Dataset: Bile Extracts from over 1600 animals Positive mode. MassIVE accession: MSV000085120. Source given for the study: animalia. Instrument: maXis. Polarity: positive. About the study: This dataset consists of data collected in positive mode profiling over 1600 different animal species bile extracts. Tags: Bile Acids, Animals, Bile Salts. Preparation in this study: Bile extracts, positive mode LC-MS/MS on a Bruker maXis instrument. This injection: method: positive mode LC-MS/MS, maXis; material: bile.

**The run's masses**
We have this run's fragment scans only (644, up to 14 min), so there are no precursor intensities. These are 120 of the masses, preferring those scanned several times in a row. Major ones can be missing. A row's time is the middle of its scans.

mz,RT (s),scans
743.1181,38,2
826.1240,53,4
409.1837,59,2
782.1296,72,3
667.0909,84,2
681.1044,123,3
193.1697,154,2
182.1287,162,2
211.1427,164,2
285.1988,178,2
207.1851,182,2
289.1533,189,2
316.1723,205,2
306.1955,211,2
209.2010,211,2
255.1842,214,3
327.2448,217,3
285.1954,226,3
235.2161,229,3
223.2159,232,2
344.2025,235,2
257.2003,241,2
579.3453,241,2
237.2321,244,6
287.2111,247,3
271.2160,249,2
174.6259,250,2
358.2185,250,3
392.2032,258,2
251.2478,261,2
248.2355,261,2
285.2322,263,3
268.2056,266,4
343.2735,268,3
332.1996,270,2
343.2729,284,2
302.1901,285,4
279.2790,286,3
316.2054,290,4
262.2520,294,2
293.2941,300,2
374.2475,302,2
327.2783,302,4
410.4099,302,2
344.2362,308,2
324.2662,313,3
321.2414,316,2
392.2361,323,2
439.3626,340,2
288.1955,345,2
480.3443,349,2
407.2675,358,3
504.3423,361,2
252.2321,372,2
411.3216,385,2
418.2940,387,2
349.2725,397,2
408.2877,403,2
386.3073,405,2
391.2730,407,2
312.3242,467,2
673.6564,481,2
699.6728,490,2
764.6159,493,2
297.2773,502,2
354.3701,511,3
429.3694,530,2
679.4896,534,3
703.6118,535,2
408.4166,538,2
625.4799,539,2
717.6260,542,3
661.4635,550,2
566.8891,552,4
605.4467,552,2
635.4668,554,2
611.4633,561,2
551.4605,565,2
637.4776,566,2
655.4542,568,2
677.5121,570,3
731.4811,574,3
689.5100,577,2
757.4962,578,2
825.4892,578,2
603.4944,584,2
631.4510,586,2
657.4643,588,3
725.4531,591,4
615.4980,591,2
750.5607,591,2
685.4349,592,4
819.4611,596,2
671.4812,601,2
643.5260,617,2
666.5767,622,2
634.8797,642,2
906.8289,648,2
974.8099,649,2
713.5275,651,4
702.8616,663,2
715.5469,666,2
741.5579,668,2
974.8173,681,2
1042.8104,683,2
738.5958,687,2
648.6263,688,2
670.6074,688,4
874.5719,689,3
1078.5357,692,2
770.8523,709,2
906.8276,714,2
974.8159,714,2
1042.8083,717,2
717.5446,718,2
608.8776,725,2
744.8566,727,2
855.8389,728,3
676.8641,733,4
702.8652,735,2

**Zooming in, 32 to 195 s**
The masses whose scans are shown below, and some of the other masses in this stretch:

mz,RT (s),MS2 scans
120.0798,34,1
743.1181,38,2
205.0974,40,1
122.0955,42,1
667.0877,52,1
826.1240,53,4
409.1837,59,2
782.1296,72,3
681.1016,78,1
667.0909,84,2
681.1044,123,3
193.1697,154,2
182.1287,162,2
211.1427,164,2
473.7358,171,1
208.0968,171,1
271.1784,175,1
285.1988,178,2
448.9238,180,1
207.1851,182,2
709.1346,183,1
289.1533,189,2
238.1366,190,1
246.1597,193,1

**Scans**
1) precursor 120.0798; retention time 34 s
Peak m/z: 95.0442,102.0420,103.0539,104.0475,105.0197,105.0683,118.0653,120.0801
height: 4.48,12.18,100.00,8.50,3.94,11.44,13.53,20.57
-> Best ion formula, uncertain: C8H10N+. A better scan would help confirm this. Confidence 0.90.
Peak assignments:
- m/z 103.0539 C8H7+ (NH3 lost)
- m/z 120.0801 C8H10N+ precursor

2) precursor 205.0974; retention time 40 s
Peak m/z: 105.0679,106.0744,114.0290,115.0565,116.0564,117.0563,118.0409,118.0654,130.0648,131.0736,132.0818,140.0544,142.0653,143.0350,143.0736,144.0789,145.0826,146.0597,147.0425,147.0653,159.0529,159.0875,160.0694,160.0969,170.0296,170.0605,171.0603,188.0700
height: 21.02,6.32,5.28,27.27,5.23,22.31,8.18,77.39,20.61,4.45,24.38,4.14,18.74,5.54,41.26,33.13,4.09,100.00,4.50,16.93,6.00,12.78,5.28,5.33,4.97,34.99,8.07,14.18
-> Level 3: C11H12N2O2 | [M+H]+ | Tryptophan or isomer | NC(Cc1c[nH]c2ccccc12)C(=O)O. Compound class: Organoheterocyclic compounds / Indoles and derivatives.
Peak assignments:
- m/z 118.0654 C8H8N+ (C3H5NO2 lost)
- m/z 130.0648 C9H8N+ (C2H5NO2 lost)
- m/z 132.0818 C9H10N+ (C2H3NO2 lost)
- m/z 142.0653 C10H8N+ (CH5NO2 lost)
- m/z 146.0597 C9H8NO+ (C2H5NO lost)
- m/z 170.0605 C11H8NO+ (H2O + NH3 lost)
- m/z 188.0700 C11H10NO2+ (NH3 lost)

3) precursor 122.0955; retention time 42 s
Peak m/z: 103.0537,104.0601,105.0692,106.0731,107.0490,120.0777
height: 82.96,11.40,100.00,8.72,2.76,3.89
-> Precursor loses NH3 to 105.0692. Candidate ion formulas, none certain: C8H12N+ 0.72. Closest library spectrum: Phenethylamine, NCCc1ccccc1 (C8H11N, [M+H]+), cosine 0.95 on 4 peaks; too weak to name it.

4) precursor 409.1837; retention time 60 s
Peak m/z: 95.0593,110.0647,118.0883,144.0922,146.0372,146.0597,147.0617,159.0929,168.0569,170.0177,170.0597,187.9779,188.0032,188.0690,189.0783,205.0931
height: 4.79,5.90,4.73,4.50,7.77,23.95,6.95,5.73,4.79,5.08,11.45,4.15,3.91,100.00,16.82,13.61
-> The ion is C22H25N4O4+. Confidence 0.99. Likely class: Indoles and derivatives.
Peak assignments:
- m/z 95.0593 C5H7N2+
- m/z 146.0597 C9H8NO+
- m/z 159.0929 C10H11N2+
- m/z 170.0177 C5H4N3O4+
- m/z 170.0597 C11H8NO+
- m/z 205.0931 C6H13N4O4+

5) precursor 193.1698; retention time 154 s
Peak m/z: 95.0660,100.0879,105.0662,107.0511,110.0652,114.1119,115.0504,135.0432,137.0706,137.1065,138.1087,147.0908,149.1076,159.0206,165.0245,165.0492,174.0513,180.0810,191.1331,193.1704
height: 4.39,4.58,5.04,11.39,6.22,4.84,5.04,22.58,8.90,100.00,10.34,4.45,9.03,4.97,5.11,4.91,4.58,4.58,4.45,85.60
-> Best ion formula, uncertain: C12H21N2+. This spectrum alone may not be enough to confirm it. Confidence 0.67.
Peak assignments:
- m/z 137.1065 C8H13N2+ (C4H8 lost)
- m/z 149.1076 C9H13N2+ (C3H8 lost)
- m/z 193.1704 C12H21N2+ precursor

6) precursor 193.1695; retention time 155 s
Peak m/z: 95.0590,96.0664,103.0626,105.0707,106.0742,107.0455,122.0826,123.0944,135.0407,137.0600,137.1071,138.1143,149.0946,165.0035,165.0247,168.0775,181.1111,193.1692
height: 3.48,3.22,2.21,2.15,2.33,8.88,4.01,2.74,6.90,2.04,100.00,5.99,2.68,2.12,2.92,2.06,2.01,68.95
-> Best ion formula, uncertain: C12H21N2+. This spectrum alone may not be enough to confirm it. Confidence 0.60.
Peak assignments:
- m/z 137.1071 C8H13N2+ (C4H8 lost)
- m/z 193.1692 C12H21N2+ precursor

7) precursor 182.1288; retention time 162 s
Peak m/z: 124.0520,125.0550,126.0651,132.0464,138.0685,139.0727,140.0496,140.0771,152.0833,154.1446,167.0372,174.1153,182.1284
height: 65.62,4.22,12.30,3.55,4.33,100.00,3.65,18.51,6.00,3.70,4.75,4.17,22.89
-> C9H16N3O+; most likely C9H15N3O as [M+H]+. No structure assigned. A better scan would help confirm this. Confidence 0.92.
Peak assignments:
- m/z 126.0651 C5H8N3O+ (C4H8 lost)
- m/z 182.1284 C9H16N3O+ precursor

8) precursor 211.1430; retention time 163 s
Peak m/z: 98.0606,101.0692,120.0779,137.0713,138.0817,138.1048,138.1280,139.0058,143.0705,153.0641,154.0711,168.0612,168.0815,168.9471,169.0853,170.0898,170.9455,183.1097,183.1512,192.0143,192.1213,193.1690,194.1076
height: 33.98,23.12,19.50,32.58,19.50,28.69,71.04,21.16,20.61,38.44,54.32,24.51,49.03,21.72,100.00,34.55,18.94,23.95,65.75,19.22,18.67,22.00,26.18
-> The ion is C11H19N2O2+. A better scan would help confirm this.

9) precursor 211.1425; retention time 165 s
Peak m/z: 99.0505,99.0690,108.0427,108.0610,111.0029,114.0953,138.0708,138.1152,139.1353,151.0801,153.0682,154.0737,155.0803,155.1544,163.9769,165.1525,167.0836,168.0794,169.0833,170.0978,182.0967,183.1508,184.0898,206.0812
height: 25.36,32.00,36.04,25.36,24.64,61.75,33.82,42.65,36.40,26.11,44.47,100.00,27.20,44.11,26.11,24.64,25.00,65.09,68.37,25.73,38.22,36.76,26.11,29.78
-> [M+H]+ of C11H18N2O2; a weak lead is Cyclo(proline-leucine), CC(C)CC1NC(=O)C2CCCN2C1=O or something close to it.

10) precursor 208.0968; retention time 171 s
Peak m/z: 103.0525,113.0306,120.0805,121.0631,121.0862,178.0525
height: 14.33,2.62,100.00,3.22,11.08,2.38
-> Likely N-acetylphenylalanine, CC(=O)NC(Cc1ccccc1)C(=O)O (C11H13NO3, [M+H]+). Confidence 0.88. Likely class: Carboxylic acids and derivatives.
Candidates for C11H13NO3 [M+H]+, with the chance of each:
- 0.88 N-acetylphenylalanine, CC(=O)NC(Cc1ccccc1)C(=O)O
- 0.12 other
Peak assignments:
- m/z 103.0525 C8H7+
- m/z 120.0805 C8H10N+ phenylalanine immonium

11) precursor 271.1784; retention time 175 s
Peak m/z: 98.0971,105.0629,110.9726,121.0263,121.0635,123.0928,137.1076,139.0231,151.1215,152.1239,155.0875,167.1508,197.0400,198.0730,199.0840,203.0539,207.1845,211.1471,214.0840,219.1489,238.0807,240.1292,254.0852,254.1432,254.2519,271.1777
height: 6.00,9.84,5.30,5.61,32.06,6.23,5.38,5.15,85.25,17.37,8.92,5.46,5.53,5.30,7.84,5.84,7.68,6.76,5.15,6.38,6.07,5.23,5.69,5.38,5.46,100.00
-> By mass alone: 137.1076 C8H13N2+, 123.0928 C7H11N2+, 98.0971 C6H12N+. Candidate ion formulas, none certain: C17H23N2O+ 0.33.

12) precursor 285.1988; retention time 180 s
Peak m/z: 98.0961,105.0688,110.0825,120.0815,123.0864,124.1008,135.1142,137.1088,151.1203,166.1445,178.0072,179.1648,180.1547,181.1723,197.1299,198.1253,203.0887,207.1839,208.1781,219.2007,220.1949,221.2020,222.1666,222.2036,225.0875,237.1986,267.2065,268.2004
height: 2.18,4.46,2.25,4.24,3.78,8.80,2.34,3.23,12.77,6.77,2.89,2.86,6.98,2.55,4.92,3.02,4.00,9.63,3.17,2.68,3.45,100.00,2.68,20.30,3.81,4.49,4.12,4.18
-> Candidate ion formulas, none certain: C15H29N2OS+ 0.09.

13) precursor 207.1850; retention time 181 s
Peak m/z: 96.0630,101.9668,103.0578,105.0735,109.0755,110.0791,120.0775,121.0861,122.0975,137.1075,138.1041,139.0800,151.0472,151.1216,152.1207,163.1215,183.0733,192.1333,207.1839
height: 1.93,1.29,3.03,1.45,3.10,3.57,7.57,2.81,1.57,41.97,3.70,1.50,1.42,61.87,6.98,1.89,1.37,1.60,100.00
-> Best ion formula, uncertain: C13H23N2+. This spectrum alone may not be enough to confirm it. Confidence 0.72.
Peak assignments:
- m/z 109.0755 C6H9N2+ (C7H14 lost)
- m/z 137.1075 C8H13N2+ (C5H10 lost)
- m/z 151.1216 C9H15N2+ (C4H8 lost)
- m/z 207.1839 C13H23N2+ precursor

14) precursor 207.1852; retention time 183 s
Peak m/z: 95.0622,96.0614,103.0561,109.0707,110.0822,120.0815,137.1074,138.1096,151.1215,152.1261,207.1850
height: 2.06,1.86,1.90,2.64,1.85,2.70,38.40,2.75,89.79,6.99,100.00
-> C13H23N2+; most likely C13H22N2 as [M+H]+. No structure assigned. Confidence 0.89.
Peak assignments:
- m/z 137.1074 C8H13N2+ (C5H10 lost)
- m/z 151.1215 C9H15N2+ (C4H8 lost)
- m/z 207.1850 C13H23N2+ precursor

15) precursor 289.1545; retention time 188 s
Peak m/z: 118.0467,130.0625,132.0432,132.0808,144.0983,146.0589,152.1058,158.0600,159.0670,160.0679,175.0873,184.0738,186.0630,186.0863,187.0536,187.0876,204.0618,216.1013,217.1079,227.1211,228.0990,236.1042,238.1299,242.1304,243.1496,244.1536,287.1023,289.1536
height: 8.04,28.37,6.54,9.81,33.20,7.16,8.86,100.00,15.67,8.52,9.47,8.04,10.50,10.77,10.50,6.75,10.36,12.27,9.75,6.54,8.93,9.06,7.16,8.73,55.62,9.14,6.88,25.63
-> Best ion formula, uncertain: C16H21N2O3+. Confidence 0.54.
Peak assignments:
- m/z 132.0432 C8H6NO+
- m/z 132.0808 C9H10N+
- m/z 146.0589 C9H8NO+
- m/z 152.1058 C9H14NO+
- m/z 158.0600 C10H8NO+
- m/z 175.0873 C10H11N2O+
- m/z 187.0876 C11H11N2O+
- m/z 216.1013 C13H14NO2+ (C3H7NO lost)
- m/z 243.1496 C15H19N2O+ (CH2O2 lost)
- m/z 289.1536 C16H21N2O3+ precursor

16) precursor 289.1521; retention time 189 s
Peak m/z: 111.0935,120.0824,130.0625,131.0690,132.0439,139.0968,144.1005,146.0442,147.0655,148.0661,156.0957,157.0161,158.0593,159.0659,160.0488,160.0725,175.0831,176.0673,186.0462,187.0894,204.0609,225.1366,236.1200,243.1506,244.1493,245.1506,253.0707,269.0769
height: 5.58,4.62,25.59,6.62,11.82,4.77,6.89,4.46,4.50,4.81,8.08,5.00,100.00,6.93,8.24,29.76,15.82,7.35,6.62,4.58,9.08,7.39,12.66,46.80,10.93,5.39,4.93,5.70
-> C16H21N2O3+; most likely C16H20N2O3 as [M+H]+. No structure assigned. A better scan would help confirm this. Confidence 0.71.
Peak assignments:
- m/z 131.0690 C6H11O3+
- m/z 132.0439 C8H6NO+
- m/z 144.1005 C7H14NO2+
- m/z 158.0593 C10H8NO+
- m/z 225.1366 C15H17N2+ (CH2O2 + H2O lost)
- m/z 243.1506 C15H19N2O+ (CH2O2 lost)

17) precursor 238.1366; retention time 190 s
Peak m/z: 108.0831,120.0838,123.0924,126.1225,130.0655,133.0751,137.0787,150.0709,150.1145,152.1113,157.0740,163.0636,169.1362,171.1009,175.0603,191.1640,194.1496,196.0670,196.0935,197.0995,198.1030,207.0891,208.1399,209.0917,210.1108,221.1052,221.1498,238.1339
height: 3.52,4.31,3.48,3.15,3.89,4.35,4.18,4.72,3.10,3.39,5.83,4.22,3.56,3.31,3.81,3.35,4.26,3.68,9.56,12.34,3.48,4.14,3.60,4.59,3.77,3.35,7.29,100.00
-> By mass alone: 123.0924 C7H11N2+.

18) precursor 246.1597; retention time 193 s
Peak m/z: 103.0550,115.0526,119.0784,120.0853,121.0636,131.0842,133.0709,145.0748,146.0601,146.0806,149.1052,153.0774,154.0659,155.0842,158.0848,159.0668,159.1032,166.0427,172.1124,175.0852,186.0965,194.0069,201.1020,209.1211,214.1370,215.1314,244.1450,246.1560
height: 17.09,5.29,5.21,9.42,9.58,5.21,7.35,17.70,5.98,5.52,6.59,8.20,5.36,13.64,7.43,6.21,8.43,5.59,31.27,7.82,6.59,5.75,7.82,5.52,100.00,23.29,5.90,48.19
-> By mass alone: 172.1124 C12H14N+, 103.0550 C8H7+.

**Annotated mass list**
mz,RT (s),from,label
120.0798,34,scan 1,tentatively C8H10N+
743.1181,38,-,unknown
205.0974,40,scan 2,"tentatively Tryptophan or an isomer, C11H12N2O2 [M+H]+"
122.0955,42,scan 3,unknown
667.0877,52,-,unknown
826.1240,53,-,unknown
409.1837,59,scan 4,C22H25N4O4+
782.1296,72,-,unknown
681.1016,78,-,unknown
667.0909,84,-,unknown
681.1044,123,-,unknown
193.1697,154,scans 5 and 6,tentatively C12H21N2+
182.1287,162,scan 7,probably C9H15N3O [M+H]+
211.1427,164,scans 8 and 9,"tentatively Cyclo(proline-leucine) or an isomer, C11H18N2O2 [M+H]+"
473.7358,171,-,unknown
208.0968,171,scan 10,"likely N-acetylphenylalanine, C11H13NO3 [M+H]+"
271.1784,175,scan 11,unknown
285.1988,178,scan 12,unknown
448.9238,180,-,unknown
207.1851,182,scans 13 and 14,probably C13H22N2 [M+H]+
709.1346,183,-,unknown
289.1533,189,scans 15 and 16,probably C16H20N2O3 [M+H]+
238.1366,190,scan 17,unknown
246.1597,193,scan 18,unknown